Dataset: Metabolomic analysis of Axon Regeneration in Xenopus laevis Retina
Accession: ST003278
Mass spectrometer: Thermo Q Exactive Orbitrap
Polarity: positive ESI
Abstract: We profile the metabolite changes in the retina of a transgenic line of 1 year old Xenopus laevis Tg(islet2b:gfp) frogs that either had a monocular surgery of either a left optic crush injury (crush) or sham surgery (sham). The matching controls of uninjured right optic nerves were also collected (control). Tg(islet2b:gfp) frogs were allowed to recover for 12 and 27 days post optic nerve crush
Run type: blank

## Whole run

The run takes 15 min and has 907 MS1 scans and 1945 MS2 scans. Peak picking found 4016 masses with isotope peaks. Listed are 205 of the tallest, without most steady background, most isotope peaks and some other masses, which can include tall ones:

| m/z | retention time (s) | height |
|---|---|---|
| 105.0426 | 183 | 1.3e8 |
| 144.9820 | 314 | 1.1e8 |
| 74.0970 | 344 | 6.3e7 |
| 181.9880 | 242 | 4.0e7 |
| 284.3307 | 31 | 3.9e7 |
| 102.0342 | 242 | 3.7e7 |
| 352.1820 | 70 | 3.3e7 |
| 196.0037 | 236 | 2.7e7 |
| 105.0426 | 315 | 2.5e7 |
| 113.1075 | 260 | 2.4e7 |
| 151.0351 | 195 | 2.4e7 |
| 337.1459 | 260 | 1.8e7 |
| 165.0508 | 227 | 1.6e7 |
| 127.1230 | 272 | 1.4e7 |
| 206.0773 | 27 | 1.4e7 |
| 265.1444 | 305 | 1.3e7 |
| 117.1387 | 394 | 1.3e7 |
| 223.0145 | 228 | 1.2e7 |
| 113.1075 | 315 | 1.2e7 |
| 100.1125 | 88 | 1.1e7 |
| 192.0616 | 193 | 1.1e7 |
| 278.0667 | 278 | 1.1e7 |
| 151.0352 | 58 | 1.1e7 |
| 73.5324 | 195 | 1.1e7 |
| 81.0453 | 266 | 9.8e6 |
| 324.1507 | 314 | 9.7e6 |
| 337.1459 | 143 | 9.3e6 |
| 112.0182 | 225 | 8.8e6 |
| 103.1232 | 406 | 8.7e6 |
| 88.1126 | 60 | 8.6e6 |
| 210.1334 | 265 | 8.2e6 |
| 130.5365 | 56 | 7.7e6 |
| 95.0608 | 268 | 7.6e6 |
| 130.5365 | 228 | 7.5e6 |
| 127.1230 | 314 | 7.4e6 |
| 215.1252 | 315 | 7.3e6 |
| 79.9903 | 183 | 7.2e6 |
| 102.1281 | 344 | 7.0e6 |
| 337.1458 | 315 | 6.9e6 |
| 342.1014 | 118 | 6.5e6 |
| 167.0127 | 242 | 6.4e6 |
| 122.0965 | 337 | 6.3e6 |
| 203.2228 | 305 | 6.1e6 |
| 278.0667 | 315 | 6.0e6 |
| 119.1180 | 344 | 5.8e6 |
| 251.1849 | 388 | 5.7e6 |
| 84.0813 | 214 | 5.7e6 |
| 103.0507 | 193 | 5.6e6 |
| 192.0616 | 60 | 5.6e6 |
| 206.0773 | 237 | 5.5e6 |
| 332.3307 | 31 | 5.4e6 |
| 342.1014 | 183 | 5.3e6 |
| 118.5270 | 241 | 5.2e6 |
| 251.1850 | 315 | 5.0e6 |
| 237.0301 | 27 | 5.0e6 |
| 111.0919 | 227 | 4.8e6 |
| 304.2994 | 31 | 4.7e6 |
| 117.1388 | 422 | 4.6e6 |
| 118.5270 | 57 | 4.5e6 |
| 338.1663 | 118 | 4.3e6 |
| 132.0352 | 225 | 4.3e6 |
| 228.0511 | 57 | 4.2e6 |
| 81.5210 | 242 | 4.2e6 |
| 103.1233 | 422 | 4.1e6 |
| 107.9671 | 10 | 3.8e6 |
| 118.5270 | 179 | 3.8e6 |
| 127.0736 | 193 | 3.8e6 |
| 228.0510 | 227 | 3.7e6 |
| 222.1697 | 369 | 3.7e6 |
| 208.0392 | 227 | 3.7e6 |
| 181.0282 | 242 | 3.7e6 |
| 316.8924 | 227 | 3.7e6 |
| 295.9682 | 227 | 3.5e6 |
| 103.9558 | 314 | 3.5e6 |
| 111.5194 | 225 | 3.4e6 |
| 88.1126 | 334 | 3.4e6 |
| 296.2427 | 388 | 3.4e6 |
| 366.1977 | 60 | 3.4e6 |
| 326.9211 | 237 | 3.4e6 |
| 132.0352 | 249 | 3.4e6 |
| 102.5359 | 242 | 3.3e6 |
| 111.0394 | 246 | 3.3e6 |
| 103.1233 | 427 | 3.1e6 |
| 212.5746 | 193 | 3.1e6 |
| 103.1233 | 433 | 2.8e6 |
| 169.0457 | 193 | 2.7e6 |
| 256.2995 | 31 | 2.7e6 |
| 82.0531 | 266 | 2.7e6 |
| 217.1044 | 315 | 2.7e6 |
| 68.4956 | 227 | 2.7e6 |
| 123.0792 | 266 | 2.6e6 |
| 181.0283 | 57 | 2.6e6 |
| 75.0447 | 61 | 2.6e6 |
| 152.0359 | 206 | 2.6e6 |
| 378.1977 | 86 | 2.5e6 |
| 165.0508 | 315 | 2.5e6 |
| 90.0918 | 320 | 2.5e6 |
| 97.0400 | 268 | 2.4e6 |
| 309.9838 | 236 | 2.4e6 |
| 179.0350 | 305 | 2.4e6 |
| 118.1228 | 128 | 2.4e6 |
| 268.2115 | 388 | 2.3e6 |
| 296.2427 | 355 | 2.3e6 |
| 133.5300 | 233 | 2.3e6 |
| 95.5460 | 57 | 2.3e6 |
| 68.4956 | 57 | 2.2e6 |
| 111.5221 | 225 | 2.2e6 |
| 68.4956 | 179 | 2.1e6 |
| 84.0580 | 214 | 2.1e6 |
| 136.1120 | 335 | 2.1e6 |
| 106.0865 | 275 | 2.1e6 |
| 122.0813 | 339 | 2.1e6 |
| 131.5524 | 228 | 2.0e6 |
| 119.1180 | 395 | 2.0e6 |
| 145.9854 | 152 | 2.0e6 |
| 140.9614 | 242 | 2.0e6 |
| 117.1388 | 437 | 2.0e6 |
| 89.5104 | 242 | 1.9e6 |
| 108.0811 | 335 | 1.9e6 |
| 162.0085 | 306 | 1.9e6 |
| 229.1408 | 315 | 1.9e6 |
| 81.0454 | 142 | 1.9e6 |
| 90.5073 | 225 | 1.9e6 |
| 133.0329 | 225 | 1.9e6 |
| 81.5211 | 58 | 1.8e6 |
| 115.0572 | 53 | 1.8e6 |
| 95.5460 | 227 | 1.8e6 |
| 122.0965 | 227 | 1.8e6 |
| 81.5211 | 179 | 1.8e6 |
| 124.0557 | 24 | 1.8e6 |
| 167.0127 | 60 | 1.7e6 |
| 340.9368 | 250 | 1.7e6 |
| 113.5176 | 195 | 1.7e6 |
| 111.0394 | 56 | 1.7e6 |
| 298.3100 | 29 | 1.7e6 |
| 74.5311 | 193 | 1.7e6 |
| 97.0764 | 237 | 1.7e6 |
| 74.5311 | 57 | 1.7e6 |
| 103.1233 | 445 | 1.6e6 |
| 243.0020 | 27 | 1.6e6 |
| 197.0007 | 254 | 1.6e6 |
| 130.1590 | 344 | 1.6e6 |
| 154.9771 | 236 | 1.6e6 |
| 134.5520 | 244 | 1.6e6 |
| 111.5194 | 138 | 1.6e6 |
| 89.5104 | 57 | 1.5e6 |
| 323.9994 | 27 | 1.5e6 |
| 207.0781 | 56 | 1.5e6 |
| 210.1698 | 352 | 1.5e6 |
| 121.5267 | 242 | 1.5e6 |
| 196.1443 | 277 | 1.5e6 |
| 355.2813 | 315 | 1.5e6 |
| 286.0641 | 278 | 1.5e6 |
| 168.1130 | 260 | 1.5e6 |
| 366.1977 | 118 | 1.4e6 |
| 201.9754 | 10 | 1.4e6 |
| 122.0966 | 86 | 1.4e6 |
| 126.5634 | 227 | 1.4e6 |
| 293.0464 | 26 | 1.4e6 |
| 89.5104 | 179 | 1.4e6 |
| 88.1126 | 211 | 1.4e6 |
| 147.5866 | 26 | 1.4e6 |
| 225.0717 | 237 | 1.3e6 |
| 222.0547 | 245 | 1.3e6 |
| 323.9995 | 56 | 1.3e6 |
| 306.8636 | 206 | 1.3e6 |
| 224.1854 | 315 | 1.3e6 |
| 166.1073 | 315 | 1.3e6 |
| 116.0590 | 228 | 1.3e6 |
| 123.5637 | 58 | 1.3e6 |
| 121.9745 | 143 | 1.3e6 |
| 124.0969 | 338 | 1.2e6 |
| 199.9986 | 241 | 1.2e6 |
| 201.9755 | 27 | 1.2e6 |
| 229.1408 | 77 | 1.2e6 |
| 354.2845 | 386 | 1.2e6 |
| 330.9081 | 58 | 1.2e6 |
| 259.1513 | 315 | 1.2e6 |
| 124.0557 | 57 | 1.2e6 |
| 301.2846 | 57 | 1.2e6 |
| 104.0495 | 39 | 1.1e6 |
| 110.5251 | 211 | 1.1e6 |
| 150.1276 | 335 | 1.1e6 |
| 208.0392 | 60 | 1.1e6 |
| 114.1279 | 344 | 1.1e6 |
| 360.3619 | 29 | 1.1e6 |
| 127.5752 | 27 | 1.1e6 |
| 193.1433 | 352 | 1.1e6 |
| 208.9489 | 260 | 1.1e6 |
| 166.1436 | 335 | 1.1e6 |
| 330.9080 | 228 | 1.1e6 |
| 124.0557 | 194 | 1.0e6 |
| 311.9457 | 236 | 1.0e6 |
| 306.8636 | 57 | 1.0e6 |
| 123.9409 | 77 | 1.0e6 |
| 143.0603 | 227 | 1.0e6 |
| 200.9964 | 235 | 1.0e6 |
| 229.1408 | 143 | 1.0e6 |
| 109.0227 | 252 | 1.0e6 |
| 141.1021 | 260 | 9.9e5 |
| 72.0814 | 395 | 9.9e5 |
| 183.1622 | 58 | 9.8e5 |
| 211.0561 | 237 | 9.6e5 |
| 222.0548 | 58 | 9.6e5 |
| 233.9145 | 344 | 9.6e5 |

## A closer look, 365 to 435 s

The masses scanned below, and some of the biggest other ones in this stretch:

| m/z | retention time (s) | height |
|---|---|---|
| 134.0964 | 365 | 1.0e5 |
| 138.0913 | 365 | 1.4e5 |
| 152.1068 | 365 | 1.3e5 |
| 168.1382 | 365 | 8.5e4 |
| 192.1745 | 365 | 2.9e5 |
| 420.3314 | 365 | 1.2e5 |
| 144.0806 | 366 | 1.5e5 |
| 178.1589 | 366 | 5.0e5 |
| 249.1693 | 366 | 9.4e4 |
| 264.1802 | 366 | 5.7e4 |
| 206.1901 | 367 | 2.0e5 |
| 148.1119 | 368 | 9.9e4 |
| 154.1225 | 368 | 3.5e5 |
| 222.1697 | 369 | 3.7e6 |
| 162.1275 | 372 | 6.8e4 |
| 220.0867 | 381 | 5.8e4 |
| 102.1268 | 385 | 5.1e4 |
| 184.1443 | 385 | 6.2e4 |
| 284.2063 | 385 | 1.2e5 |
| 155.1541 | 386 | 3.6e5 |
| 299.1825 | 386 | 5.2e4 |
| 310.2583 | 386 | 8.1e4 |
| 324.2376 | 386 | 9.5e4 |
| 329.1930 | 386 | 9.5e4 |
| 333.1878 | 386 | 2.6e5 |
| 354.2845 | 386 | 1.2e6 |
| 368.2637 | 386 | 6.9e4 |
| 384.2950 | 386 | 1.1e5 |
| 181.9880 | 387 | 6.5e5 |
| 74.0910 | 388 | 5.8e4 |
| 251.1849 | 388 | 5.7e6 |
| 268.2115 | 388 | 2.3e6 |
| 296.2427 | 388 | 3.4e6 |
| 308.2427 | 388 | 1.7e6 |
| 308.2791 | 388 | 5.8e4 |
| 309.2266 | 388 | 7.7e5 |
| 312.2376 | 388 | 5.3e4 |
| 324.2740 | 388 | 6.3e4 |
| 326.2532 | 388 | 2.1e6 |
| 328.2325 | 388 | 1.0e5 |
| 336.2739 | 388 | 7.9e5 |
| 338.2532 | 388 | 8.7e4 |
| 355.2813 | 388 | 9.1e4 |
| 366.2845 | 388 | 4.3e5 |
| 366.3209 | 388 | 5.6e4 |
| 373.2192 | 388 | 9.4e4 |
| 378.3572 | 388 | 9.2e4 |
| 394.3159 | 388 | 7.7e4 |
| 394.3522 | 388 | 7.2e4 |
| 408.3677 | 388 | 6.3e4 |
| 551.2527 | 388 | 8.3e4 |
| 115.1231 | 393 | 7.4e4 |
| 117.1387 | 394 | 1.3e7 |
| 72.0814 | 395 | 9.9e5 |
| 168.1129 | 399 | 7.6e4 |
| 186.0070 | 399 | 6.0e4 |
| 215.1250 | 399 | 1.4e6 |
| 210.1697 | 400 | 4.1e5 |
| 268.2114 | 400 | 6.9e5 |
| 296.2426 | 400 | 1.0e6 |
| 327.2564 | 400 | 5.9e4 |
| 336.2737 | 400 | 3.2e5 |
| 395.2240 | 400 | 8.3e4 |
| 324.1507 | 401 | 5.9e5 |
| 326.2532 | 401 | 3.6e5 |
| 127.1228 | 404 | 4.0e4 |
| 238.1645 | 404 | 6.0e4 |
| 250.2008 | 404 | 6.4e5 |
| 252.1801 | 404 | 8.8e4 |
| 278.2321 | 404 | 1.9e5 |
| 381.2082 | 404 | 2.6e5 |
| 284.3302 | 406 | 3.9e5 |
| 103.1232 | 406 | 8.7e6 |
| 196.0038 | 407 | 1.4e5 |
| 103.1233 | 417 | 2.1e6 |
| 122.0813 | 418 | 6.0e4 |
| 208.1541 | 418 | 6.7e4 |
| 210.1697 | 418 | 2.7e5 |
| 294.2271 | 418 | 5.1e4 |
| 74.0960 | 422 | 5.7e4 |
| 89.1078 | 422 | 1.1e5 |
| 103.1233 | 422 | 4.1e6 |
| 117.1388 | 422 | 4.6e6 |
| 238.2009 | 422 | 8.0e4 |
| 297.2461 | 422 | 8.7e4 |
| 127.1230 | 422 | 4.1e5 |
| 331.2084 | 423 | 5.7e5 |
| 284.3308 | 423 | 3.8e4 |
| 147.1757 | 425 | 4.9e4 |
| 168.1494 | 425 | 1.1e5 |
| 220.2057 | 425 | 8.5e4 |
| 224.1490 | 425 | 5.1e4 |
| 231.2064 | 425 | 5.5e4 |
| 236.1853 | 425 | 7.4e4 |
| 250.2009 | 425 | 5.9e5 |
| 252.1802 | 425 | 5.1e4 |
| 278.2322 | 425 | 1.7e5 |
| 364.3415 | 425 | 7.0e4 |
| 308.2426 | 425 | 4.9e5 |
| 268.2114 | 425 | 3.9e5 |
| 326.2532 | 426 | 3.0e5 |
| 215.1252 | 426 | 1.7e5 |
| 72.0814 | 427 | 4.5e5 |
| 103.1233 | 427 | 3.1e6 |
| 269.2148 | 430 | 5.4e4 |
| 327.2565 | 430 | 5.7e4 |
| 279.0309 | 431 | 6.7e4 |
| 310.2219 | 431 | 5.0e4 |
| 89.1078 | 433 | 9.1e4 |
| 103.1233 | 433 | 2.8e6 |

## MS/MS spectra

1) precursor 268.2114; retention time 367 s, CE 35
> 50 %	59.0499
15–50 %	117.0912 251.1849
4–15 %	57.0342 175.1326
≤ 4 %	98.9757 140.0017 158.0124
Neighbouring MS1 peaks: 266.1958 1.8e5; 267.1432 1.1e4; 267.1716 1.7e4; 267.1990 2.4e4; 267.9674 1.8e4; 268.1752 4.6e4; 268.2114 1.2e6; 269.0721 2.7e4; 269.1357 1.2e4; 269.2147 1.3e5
C12H30NO5+; most likely C12H26O5 as [M+NH4]+. No structure assigned. Estimated probability 0.98. Likely class: Organooxygen compounds.
Candidates for C12H26O5 [M+NH4]+, with the chance of each:
- 3-[3-[3-(3-hydroxypropoxy)propoxy]propoxy]propan-1-ol, OCCCOCCCOCCCOCCCO, p=0.48
- Tetrapropylene glycol, CC(O)COC(C)COC(C)COC(C)CO, p=0.23
- not listed, p=0.29

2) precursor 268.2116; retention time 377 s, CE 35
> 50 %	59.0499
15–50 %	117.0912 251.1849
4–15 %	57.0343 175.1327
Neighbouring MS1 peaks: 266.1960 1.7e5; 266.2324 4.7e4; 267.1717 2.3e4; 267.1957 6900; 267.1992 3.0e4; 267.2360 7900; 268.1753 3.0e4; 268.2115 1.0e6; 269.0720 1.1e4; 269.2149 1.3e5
C12H30NO5+; most likely C12H26O5 as [M+NH4]+. No structure assigned. Estimated probability 0.98. Likely class: Organooxygen compounds.
Candidates for C12H26O5 [M+NH4]+, with the chance of each:
- 3-[3-[3-(3-hydroxypropoxy)propoxy]propoxy]propan-1-ol, OCCCOCCCOCCCOCCCO, p=0.48
- Tetrapropylene glycol, CC(O)COC(C)COC(C)COC(C)CO, p=0.23
- not listed, p=0.29

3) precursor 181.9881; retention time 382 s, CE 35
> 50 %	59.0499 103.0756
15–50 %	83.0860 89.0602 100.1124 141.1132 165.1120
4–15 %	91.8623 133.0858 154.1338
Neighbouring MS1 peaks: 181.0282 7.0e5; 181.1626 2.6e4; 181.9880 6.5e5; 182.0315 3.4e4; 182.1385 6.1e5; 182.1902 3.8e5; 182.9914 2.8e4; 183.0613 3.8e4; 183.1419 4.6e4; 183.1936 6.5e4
No formula scored well. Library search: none. The spectrum may be mixed.

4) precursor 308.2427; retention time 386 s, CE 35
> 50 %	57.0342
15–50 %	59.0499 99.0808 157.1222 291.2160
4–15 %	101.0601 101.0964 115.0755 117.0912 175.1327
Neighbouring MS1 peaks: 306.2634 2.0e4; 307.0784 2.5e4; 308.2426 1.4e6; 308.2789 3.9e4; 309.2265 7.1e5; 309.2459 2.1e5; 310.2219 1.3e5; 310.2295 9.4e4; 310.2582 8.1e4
C15H34NO5+; most likely C15H30O5 as [M+NH4]+. No structure assigned. Estimated probability 0.96.
Candidates for C15H30O5 [M+NH4]+, with the chance of each:
- C=CCOCC(C)OCC(C)OCC(C)OCC(C)O, p=0.44
- 2-[2-[2-(2-prop-2-enoxypropoxy)propoxy]propoxy]propan-1-ol, C=CCOC(C)COC(C)COC(C)COC(C)CO, p=0.09
- CC1COC(C)COC(C)COC(C)COC(C)CO1 (in silico), p=0.03
- not listed, p=0.44

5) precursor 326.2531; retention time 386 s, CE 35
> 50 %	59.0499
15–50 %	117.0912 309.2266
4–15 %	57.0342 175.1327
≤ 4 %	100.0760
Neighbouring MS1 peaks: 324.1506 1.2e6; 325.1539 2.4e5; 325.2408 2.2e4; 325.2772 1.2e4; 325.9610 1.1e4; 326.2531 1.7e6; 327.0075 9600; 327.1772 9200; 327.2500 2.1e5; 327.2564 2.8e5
Precursor loses NH3 to 309.2266. [M+NH4]+ of C15H32O6; probably PPG (5), CC(O)COC(C)COC(C)COC(C)COC(C)CO or a near isomer. Estimated probability 0.89. Likely class: Organooxygen compounds.
Candidates for C15H32O6 [M+NH4]+, with the chance of each:
- PPG (5), CC(O)COC(C)COC(C)COC(C)COC(C)CO, p=0.35
- OCCCOCCCOCCCOCCCOCCCO, p=0.09
- CC(O)COCC(C)OC(C)COCC(C)OC(C)CO, p=0.03
- not listed, p=0.53

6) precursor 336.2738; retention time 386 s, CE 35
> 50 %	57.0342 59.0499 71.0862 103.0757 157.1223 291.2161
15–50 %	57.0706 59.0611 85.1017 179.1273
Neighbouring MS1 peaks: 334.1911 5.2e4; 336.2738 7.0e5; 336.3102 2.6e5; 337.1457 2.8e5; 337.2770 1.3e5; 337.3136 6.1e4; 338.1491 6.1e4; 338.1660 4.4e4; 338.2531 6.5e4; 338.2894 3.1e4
Precursor loses C2H7N to 291.2161. Peaks explained: 157.1223 C9H17O2+, 103.0757 C5H11O2+, 85.1017 C6H13+, 71.0862 C5H11+, 59.0499 C3H7O+, 57.0342 C3H5O+. Tentative composition C17H38NO5+. Estimated probability 0.88.

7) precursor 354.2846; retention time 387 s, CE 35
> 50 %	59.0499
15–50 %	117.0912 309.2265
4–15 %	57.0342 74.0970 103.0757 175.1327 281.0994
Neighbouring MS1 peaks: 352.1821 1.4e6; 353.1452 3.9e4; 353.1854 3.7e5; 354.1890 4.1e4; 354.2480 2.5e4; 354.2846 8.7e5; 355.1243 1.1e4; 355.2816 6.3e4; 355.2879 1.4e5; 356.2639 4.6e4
C17H40NO6+; most likely C17H36O6 as [M+NH4]+. No structure assigned. Estimated probability 0.96. Likely class: Organooxygen compounds.
Candidates for C17H36O6 [M+NH4]+, with the chance of each:
- CCOCC(C)OCC(C)OCC(C)OCC(C)OCC(C)O, p=0.46
- CCOC(C)COC(C)COC(C)COC(C)COC(C)CO, p=0.29
- not listed, p=0.25

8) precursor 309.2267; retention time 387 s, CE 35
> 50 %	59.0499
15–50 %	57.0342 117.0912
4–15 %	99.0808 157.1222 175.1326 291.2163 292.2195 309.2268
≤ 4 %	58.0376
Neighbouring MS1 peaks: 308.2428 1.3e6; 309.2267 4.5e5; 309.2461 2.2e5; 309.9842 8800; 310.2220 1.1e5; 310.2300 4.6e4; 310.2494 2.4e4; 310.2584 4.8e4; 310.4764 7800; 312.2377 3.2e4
Composition C15H33O6+; not identified further. Estimated probability 1.00.

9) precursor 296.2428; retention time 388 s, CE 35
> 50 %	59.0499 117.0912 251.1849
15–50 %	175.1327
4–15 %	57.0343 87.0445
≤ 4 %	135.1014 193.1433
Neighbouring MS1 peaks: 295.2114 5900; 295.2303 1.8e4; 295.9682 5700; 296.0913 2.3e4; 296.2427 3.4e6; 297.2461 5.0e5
Precursor loses C2H7N to 251.1849. Tentative composition C14H34NO5+. Estimated probability 0.71.
Candidates for C14H30O5 [M+NH4]+, with the chance of each:
- CCOCC(C)OCC(C)OCC(C)OCC(C)O, p=0.27
- 2-[2-[2-(2-ethoxypropoxy)propoxy]propoxy]propan-1-ol, CCOC(C)COC(C)COC(C)COC(C)CO, p=0.08
- CCOCCCOCCCOCCCOCCCO (in silico), p=0.03
- not listed, p=0.62

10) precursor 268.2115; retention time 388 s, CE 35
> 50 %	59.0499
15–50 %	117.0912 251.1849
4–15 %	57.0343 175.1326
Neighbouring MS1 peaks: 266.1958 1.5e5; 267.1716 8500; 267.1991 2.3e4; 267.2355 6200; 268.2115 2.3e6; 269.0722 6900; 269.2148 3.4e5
Assigned product ions: 251.1849 C12H27O5+, 59.0499 C3H7O+. C12H30NO5+; most likely C12H26O5 as [M+NH4]+. No structure assigned. Estimated probability 0.99. Likely class: Organooxygen compounds.
Candidates for C12H26O5 [M+NH4]+, with the chance of each:
- 3-[3-[3-(3-hydroxypropoxy)propoxy]propoxy]propan-1-ol, OCCCOCCCOCCCOCCCO, p=0.48
- Tetrapropylene glycol, CC(O)COC(C)COC(C)COC(C)CO, p=0.23
- not listed, p=0.29

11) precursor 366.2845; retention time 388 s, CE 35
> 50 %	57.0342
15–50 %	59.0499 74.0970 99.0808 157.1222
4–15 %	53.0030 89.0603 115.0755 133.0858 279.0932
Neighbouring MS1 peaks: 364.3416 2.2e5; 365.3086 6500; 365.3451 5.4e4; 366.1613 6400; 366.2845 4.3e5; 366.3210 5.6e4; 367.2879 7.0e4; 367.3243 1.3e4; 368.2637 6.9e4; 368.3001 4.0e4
C18H40NO6+; most likely C18H36O6 as [M+NH4]+. No structure assigned. Estimated probability 0.94.
Candidates for C18H36O6 [M+NH4]+, with the chance of each:
- C=CCOCC(C)OCC(C)OCC(C)OCC(C)OCC(C)O, p=0.38
- C=CCOC(C)COC(C)COC(C)COC(C)COC(C)CO, p=0.17
- CC1COC(C)COC(C)COC(C)COC(C)COC(C)CO1, p=0.16
- not listed, p=0.29

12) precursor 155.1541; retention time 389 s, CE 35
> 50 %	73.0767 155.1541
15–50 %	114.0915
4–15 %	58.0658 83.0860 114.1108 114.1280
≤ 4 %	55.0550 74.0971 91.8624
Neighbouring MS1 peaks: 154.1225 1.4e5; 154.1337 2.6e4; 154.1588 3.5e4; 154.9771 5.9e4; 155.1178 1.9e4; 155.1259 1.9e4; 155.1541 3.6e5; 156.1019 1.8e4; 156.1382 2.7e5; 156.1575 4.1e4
Composition C9H19N2+; not identified further. Estimated probability 0.99. Likely class: Organonitrogen compounds.
Candidates for C9H18N2 [M+H]+, with the chance of each:
- N'-cyclohexyl-N,N-dimethylmethanimidamide, CN(C)C=NC1CCCCC1, p=0.07
- N'-cyclohexylpropanimidamide, CCC(N)=NC1CCCCC1, p=0.07
- N-cyclohexyl-N-methylethanimidamide, CC(=N)N(C)C1CCCCC1, p=0.03
- not listed, p=0.83

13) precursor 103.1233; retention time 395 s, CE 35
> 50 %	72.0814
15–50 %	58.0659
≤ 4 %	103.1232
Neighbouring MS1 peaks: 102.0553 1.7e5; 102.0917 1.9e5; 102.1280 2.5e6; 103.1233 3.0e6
Precursor loses CH5N to 72.0814, C2H7N to 58.0659. C5H15N2+; most likely C5H14N2 as [M+H]+. No structure assigned. Estimated probability 0.74.

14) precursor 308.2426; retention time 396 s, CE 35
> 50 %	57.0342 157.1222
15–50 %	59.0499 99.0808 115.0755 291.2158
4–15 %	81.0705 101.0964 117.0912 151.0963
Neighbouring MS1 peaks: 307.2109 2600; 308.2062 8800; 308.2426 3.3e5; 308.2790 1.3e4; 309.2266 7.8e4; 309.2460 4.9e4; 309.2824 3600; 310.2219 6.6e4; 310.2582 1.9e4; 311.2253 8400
Fragment formulas: 157.1222 C9H17O2+, 57.0342 C3H5O+. C15H34NO5+; most likely C15H30O5 as [M+NH4]+. No structure assigned. Estimated probability 0.95.
Candidates for C15H30O5 [M+NH4]+, with the chance of each:
- C=CCOCC(C)OCC(C)OCC(C)OCC(C)O, p=0.43
- 2-[2-[2-(2-prop-2-enoxypropoxy)propoxy]propoxy]propan-1-ol, C=CCOC(C)COC(C)COC(C)COC(C)CO, p=0.09
- CC1COC(C)COC(C)COC(C)COC(C)CO1 (in silico), p=0.03
- not listed, p=0.45

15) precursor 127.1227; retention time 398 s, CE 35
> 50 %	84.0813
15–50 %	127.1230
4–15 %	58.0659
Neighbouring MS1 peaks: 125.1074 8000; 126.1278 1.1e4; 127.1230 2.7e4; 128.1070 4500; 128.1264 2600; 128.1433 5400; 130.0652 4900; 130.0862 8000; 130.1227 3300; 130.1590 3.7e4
Composition C7H15N2+; not identified further. Estimated probability 1.00.

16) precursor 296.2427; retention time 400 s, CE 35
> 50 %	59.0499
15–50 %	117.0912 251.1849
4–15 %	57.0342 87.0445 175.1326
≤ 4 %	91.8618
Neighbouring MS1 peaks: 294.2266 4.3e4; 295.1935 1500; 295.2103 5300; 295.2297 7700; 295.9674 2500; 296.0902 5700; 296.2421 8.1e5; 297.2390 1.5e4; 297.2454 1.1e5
Precursor loses C2H7N to 251.1849. Tentative composition C14H34NO5+. Estimated probability 0.71.
Candidates for C14H30O5 [M+NH4]+, with the chance of each:
- CCOCC(C)OCC(C)OCC(C)OCC(C)O, p=0.27
- 2-[2-[2-(2-ethoxypropoxy)propoxy]propoxy]propan-1-ol, CCOC(C)COC(C)COC(C)COC(C)CO, p=0.08
- CCOCCCOCCCOCCCOCCCO (in silico), p=0.03
- not listed, p=0.62

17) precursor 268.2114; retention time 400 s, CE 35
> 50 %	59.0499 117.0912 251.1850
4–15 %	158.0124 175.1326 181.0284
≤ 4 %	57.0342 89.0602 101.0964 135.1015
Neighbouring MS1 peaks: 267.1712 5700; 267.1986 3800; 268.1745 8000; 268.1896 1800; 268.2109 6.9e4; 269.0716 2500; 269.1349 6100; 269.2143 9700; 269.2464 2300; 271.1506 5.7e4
Peaks explained: 251.1850 C12H27O5+, 175.1326 C9H19O3+, 117.0912 C6H13O2+, 59.0499 C3H7O+. C12H30NO5+; most likely C12H26O5 as [M+NH4]+. No structure assigned. Estimated probability 0.97. Likely class: Organooxygen compounds.
Candidates for C12H26O5 [M+NH4]+, with the chance of each:
- 3-[3-[3-(3-hydroxypropoxy)propoxy]propoxy]propan-1-ol, OCCCOCCCOCCCOCCCO, p=0.48
- Tetrapropylene glycol, CC(O)COC(C)COC(C)COC(C)CO, p=0.23
- not listed, p=0.29

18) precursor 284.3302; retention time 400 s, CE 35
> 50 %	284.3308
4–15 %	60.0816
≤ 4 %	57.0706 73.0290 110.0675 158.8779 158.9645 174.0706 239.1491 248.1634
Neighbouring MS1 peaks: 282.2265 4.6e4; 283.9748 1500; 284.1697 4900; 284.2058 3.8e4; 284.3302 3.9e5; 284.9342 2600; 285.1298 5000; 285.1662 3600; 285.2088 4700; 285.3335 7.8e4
Tentative composition C19H42N+. Estimated probability 0.74.
Candidates for C19H42N [M]+, with the chance of each:
- cetrimonium, CCCCCCCCCCCCCCCC[N+](C)(C)C, p=0.37
- not listed, p=0.63

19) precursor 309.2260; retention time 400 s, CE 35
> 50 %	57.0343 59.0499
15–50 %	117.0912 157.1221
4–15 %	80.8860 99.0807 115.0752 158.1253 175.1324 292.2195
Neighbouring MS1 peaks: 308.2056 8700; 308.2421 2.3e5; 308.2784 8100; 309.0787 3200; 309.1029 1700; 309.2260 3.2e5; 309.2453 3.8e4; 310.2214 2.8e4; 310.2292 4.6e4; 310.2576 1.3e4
Tentatively PPG (5), CC(O)COC(C)COC(C)COC(C)COC(C)CO (C15H32O6, [M+H]+). Estimated probability 0.56.
Candidates for C15H32O6 [M+H]+, with the chance of each:
- PPG (5), CC(O)COC(C)COC(C)COC(C)COC(C)CO, p=0.56
- not listed, p=0.44

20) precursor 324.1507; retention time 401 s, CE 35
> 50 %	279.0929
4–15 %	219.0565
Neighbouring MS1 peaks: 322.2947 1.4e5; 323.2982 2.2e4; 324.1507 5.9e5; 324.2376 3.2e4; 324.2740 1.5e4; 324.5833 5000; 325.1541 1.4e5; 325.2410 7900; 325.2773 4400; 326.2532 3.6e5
Precursor loses C2H7N to 279.0929. Tentative composition C20H23NOP+. Estimated probability 0.59.

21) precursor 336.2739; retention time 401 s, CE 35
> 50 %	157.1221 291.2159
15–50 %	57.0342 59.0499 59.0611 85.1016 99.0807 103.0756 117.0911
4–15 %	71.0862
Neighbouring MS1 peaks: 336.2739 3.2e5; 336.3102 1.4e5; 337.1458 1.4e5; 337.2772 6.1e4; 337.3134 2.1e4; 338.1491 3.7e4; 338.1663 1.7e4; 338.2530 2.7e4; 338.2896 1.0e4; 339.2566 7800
Precursor loses C2H7N to 291.2159. Peaks explained: 157.1221 C9H17O2+, 117.0911 C6H13O2+, 103.0756 C5H11O2+, 99.0807 C6H11O+, 59.0499 C3H7O+, 57.0342 C3H5O+. Tentative composition C17H38NO5+. Estimated probability 0.88.

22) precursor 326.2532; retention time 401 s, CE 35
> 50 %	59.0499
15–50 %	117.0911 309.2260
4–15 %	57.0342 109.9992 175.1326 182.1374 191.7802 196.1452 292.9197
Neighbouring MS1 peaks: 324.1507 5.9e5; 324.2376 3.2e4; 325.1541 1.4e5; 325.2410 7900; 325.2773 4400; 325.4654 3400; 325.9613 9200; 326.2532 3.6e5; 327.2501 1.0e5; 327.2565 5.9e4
Tentative composition C15H36NO6+. This ion alone may not settle the call. Estimated probability 0.72.

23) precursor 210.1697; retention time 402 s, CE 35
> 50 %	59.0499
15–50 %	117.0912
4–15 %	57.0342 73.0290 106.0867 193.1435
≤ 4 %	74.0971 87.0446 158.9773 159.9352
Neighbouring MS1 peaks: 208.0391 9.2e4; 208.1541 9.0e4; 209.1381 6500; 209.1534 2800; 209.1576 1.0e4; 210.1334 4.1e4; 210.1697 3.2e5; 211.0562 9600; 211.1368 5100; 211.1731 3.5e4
C9H24NO4+; most likely C9H20O4 as [M+NH4]+. No structure assigned. Estimated probability 0.98. Likely class: Organooxygen compounds.

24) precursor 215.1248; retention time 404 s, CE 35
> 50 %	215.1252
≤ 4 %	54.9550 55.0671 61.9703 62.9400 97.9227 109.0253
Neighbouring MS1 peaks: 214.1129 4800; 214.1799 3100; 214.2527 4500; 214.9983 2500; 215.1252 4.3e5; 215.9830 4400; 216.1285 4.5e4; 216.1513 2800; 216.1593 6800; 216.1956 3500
Tentative composition C9H20NaO4+. This ion alone may not settle the call.

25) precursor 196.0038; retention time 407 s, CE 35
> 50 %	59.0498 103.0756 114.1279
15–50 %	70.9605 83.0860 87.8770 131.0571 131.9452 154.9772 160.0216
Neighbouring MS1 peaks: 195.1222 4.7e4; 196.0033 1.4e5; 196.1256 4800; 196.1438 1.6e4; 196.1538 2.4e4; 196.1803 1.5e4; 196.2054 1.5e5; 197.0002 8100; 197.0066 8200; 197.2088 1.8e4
No formula scored well. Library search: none. The spectrum may be mixed.

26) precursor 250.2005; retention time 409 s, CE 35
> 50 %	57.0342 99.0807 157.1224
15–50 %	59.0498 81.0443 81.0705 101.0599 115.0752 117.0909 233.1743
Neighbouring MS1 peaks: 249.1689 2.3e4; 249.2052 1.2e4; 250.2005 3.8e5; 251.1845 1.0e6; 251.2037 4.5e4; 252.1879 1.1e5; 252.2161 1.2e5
Precursor loses NH3 to 233.1743. C12H28NO4+; most likely C12H24O4 as [M+NH4]+. No structure assigned. Estimated probability 0.84.

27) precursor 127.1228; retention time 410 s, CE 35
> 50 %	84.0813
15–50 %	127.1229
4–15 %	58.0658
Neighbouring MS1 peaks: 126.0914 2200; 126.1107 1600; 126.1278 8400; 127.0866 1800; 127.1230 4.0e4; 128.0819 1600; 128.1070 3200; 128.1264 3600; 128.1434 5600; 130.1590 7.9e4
Fragment formulas: 84.0813 C5H10N+, 58.0658 C3H8N+. C7H15N2+; most likely C7H14N2 as [M+H]+. No structure assigned. Estimated probability 0.71.

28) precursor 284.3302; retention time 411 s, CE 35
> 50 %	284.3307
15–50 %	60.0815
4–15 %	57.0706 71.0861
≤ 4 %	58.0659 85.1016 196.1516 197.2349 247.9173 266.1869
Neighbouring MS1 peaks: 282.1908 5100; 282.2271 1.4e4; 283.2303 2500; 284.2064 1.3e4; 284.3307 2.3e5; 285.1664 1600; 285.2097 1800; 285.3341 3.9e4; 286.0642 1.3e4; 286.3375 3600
C19H42N+; most likely C19H42N as [M]+. No structure assigned. Estimated probability 0.98. Likely class: Organonitrogen compounds.
Candidates for C19H42N [M]+, with the chance of each:
- cetrimonium, CCCCCCCCCCCCCCCC[N+](C)(C)C, p=0.14
- not listed, p=0.86

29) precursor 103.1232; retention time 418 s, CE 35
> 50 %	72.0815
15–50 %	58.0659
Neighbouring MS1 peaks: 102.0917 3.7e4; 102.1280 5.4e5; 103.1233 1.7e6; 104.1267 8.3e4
Precursor loses CH5N to 72.0815, C2H7N to 58.0659. C5H15N2+; most likely C5H14N2 as [M+H]+. No structure assigned. Estimated probability 0.74.

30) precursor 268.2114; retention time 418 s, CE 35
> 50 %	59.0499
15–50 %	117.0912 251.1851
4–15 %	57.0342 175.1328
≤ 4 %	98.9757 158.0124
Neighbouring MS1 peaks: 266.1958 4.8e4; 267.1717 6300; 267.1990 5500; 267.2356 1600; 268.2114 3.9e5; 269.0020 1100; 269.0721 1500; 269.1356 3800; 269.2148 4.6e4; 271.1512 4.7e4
C12H30NO5+; most likely C12H26O5 as [M+NH4]+. No structure assigned. Estimated probability 0.99.
Candidates for C12H26O5 [M+NH4]+, with the chance of each:
- Tetrapropylene glycol, CC(O)COC(C)COC(C)COC(C)CO, p=0.30
- 3-[3-[3-(3-hydroxypropoxy)propoxy]propoxy]propan-1-ol, OCCCOCCCOCCCOCCCO, p=0.26
- CC(O)COCC(C)OC(C)COCC(C)O, p=0.04
- not listed, p=0.40

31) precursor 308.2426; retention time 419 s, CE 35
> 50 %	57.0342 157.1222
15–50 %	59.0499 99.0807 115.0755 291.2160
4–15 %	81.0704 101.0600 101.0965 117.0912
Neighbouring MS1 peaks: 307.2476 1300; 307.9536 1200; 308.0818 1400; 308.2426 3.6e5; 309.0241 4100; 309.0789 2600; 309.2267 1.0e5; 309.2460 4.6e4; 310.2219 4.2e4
Assigned product ions: 157.1222 C9H17O2+, 57.0342 C3H5O+. C15H34NO5+; most likely C15H30O5 as [M+NH4]+. No structure assigned. Estimated probability 0.96.
Candidates for C15H30O5 [M+NH4]+, with the chance of each:
- C=CCOCC(C)OCC(C)OCC(C)OCC(C)O, p=0.44
- 2-[2-[2-(2-prop-2-enoxypropoxy)propoxy]propoxy]propan-1-ol, C=CCOC(C)COC(C)COC(C)COC(C)CO, p=0.09
- CC1COC(C)COC(C)COC(C)COC(C)CO1 (in silico), p=0.03
- not listed, p=0.44

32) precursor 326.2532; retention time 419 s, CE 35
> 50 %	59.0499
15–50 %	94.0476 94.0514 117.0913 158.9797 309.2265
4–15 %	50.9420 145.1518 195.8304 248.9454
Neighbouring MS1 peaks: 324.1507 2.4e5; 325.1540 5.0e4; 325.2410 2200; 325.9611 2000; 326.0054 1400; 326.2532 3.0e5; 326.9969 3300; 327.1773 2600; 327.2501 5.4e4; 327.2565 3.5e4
Precursor loses NH3 to 309.2265. Tentative composition C15H36NO6+. This ion alone may not settle the call.

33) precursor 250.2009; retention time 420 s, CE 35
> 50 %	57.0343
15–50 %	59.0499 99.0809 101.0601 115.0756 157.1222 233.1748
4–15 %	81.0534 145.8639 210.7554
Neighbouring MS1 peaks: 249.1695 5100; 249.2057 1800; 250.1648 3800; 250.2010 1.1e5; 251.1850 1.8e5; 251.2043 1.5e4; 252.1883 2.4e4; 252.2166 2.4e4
Precursor loses NH3 to 233.1748. Assigned ions: 59.0499 C3H7O+, 57.0343 C3H5O+. C12H28NO4+; most likely C12H24O4 as [M+NH4]+. No structure assigned. Estimated probability 0.83.

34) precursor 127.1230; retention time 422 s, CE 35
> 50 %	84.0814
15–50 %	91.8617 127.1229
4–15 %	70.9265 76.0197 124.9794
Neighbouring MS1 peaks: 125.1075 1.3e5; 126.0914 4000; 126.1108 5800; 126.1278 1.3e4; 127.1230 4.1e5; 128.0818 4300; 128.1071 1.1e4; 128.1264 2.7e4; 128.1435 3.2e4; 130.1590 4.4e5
Tentative composition C7H15N2+. Estimated probability 0.71.

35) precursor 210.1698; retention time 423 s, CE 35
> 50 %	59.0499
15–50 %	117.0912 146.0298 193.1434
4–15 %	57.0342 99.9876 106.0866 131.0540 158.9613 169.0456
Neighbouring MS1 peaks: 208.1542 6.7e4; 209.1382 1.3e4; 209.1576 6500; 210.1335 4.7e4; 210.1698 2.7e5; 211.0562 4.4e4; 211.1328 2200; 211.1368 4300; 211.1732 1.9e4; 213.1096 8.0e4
C9H24NO4+; most likely C9H20O4 as [M+NH4]+. No structure assigned. Estimated probability 0.93.

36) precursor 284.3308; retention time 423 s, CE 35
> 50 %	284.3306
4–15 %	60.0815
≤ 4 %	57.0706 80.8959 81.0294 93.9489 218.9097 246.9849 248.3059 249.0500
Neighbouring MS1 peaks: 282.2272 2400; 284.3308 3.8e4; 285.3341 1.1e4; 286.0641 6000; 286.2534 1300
[M]+ of C19H42N; a weak lead is cetrimonium, CCCCCCCCCCCCCCCC[N+](C)(C)C or something close to it.

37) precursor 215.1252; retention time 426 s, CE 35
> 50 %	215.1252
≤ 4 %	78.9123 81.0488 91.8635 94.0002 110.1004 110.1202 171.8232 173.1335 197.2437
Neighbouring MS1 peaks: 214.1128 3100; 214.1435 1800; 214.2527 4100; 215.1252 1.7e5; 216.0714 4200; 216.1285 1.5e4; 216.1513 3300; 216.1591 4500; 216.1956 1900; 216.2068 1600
Composition C9H20NaO4+; not identified further. This ion alone may not settle the call.

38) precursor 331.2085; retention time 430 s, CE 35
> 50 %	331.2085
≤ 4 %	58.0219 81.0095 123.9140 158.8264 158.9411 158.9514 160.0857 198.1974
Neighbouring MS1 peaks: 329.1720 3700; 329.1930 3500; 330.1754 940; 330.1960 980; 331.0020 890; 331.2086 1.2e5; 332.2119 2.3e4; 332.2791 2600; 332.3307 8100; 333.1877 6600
Composition C15H32NaO6+; not identified further. This ion alone may not settle the call.

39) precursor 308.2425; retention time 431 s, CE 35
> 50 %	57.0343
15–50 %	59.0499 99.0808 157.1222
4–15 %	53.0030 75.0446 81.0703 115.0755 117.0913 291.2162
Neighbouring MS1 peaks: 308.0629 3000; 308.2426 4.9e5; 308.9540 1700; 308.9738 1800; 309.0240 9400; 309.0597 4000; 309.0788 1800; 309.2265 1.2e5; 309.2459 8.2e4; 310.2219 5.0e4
Assigned product ions: 59.0499 C3H7O+, 57.0343 C3H5O+. C15H34NO5+; most likely C15H30O5 as [M+NH4]+. No structure assigned. Estimated probability 0.97.
Candidates for C15H30O5 [M+NH4]+, with the chance of each:
- C=CCOCC(C)OCC(C)OCC(C)OCC(C)O, p=0.44
- 2-[2-[2-(2-prop-2-enoxypropoxy)propoxy]propoxy]propan-1-ol, C=CCOC(C)COC(C)COC(C)COC(C)CO, p=0.09
- CC1COC(C)COC(C)COC(C)COC(C)CO1 (in silico), p=0.03
- not listed, p=0.44

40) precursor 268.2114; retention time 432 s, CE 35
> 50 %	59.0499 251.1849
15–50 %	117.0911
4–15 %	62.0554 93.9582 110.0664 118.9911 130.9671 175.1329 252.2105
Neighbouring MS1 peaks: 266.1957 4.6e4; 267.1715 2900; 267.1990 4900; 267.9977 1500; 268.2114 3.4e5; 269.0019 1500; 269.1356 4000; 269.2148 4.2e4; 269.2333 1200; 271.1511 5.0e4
Assigned product ions: 251.1849 C12H27O5+, 175.1329 C9H19O3+, 117.0911 C6H13O2+, 59.0499 C3H7O+. C12H30NO5+; most likely C12H26O5 as [M+NH4]+. No structure assigned. Estimated probability 0.94. Likely class: Organooxygen compounds.
Candidates for C12H26O5 [M+NH4]+, with the chance of each:
- 3-[3-[3-(3-hydroxypropoxy)propoxy]propoxy]propan-1-ol, OCCCOCCCOCCCOCCCO, p=0.48
- Tetrapropylene glycol, CC(O)COC(C)COC(C)COC(C)CO, p=0.23
- not listed, p=0.29

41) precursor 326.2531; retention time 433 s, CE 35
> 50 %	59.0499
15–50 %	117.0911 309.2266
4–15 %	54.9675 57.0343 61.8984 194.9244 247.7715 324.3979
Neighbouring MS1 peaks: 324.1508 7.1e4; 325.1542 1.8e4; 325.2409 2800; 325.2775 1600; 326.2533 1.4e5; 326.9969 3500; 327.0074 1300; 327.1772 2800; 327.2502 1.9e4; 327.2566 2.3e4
Precursor loses NH3 to 309.2266. [M+NH4]+ of C15H32O6; probably PPG (5), CC(O)COC(C)COC(C)COC(C)COC(C)CO or a near isomer. Estimated probability 0.88.
Candidates for C15H32O6 [M+NH4]+, with the chance of each:
- PPG (5), CC(O)COC(C)COC(C)COC(C)COC(C)CO, p=0.35
- OCCCOCCCOCCCOCCCOCCCO, p=0.09
- CC(O)COCC(C)OC(C)COCC(C)OC(C)CO, p=0.03
- not listed, p=0.53

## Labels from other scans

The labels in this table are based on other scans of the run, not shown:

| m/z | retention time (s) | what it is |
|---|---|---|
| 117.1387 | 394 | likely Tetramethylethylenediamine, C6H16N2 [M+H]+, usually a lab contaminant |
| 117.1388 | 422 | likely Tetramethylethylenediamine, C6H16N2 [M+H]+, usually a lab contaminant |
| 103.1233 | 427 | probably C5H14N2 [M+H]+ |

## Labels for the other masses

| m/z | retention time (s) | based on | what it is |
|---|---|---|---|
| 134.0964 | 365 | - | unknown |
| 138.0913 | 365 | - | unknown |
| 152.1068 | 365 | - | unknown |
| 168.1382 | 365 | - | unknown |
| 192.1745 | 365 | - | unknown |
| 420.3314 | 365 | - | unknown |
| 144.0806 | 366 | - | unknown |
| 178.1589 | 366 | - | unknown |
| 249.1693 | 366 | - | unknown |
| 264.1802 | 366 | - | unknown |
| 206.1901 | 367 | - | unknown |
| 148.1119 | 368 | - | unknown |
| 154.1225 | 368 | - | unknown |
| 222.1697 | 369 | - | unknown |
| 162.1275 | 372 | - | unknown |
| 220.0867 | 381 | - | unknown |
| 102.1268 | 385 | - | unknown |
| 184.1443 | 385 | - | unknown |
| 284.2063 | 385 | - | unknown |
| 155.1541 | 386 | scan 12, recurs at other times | C9H19N2+ (perhaps background, or a peak's tail) |
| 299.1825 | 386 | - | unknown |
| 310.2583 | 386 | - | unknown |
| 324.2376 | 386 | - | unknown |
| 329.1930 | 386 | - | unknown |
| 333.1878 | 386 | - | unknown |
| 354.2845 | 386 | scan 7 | probably C17H36O6 [M+NH4]+ |
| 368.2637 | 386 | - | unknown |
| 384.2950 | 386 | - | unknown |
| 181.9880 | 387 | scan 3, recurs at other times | unknown (perhaps background, or a peak's tail) |
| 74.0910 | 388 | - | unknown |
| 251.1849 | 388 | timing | probably [M+H]+ of the molecule that gives 268.2115 (C12H26O5) |
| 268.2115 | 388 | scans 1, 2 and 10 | probably C12H26O5 [M+NH4]+ |
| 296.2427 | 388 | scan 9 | tentatively C14H34NO5+ |
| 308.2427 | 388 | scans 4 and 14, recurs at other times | probably C15H30O5 [M+NH4]+ (perhaps background, or a peak's tail) |
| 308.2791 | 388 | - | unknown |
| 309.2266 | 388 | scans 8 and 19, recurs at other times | tentatively PPG (5), C15H32O6 [M+H]+, usually a lab contaminant (perhaps background, or a peak's tail) |
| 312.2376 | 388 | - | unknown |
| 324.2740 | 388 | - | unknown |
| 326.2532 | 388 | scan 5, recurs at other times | likely PPG (5) or an isomer, C15H32O6 [M+NH4]+, usually a lab contaminant (perhaps background, or a peak's tail) |
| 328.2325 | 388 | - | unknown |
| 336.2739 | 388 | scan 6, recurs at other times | tentatively C17H38NO5+ (perhaps background, or a peak's tail) |
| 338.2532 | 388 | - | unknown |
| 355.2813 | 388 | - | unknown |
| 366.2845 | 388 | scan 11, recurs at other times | probably C18H36O6 [M+NH4]+ (perhaps background, or a peak's tail) |
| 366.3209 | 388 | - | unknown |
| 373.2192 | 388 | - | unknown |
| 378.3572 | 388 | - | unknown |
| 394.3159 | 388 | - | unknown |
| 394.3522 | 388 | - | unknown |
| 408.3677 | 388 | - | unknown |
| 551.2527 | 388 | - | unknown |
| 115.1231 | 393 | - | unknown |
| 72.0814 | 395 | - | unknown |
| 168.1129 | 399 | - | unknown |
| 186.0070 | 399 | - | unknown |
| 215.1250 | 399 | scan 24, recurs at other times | tentatively C9H20NaO4+ (perhaps background, or a peak's tail) |
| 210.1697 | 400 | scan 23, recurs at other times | probably C9H20O4 [M+NH4]+ (perhaps background, or a peak's tail) |
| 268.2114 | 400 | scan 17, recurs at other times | probably C12H26O5 [M+NH4]+ (perhaps background, or a peak's tail) |
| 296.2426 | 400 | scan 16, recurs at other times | tentatively C14H34NO5+ (perhaps background, or a peak's tail) |
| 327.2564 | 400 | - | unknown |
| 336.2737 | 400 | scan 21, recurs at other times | tentatively C17H38NO5+ (perhaps background, or a peak's tail) |
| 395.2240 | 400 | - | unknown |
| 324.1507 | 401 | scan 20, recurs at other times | tentatively C20H23NOP+ (perhaps background, or a peak's tail) |
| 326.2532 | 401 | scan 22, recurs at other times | tentatively C15H36NO6+ (perhaps background, or a peak's tail) |
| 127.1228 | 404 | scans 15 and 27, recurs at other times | probably C7H14N2 [M+H]+ (perhaps background, or a peak's tail) |
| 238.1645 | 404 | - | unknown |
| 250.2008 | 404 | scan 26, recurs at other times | probably C12H24O4 [M+NH4]+ (perhaps background, or a peak's tail) |
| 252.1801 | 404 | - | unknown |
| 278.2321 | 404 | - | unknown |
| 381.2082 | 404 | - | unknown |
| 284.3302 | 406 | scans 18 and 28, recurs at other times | probably C19H42N [M]+ (perhaps background, or a peak's tail) |
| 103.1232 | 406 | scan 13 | probably C5H14N2 [M+H]+ |
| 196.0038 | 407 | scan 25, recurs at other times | unknown (perhaps background, or a peak's tail) |
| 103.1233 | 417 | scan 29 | probably C5H14N2 [M+H]+ |
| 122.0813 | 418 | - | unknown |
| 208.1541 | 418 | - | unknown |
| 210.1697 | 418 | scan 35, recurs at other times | probably C9H20O4 [M+NH4]+ (perhaps background, or a peak's tail) |
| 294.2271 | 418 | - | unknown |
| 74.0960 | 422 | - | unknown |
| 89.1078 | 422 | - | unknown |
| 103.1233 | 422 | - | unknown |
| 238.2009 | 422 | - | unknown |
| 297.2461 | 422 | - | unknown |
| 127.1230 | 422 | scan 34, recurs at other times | tentatively C7H15N2+ (perhaps background, or a peak's tail) |
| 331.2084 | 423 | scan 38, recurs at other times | probably C15H32NaO6+ (perhaps background, or a peak's tail) |
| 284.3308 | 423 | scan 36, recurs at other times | tentatively cetrimonium or an isomer, C19H42N [M]+, usually a lab contaminant (perhaps background, or a peak's tail) |
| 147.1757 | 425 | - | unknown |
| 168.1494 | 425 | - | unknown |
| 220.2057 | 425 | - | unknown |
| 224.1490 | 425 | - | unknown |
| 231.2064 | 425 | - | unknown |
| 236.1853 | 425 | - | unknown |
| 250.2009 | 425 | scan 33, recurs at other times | probably C12H24O4 [M+NH4]+ (perhaps background, or a peak's tail) |
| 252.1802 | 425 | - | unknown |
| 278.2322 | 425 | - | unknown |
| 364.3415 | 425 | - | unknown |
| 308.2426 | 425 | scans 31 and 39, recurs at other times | probably C15H30O5 [M+NH4]+ (perhaps background, or a peak's tail) |
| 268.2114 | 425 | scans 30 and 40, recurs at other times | probably C12H26O5 [M+NH4]+ (perhaps background, or a peak's tail) |
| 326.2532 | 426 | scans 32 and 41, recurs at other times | likely PPG (5) or an isomer, C15H32O6 [M+NH4]+, usually a lab contaminant (perhaps background, or a peak's tail) |
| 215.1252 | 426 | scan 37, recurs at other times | probably C9H20NaO4+ (perhaps background, or a peak's tail) |
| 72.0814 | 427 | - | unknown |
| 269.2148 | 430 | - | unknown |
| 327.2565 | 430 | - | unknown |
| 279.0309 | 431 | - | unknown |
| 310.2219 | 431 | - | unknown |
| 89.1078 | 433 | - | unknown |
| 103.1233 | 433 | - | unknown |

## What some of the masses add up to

- At 388 s, 2 masses probably come from one molecule, C12H26O5: 268.2115 [M+NH4]+ and 251.1849 [M+H]+.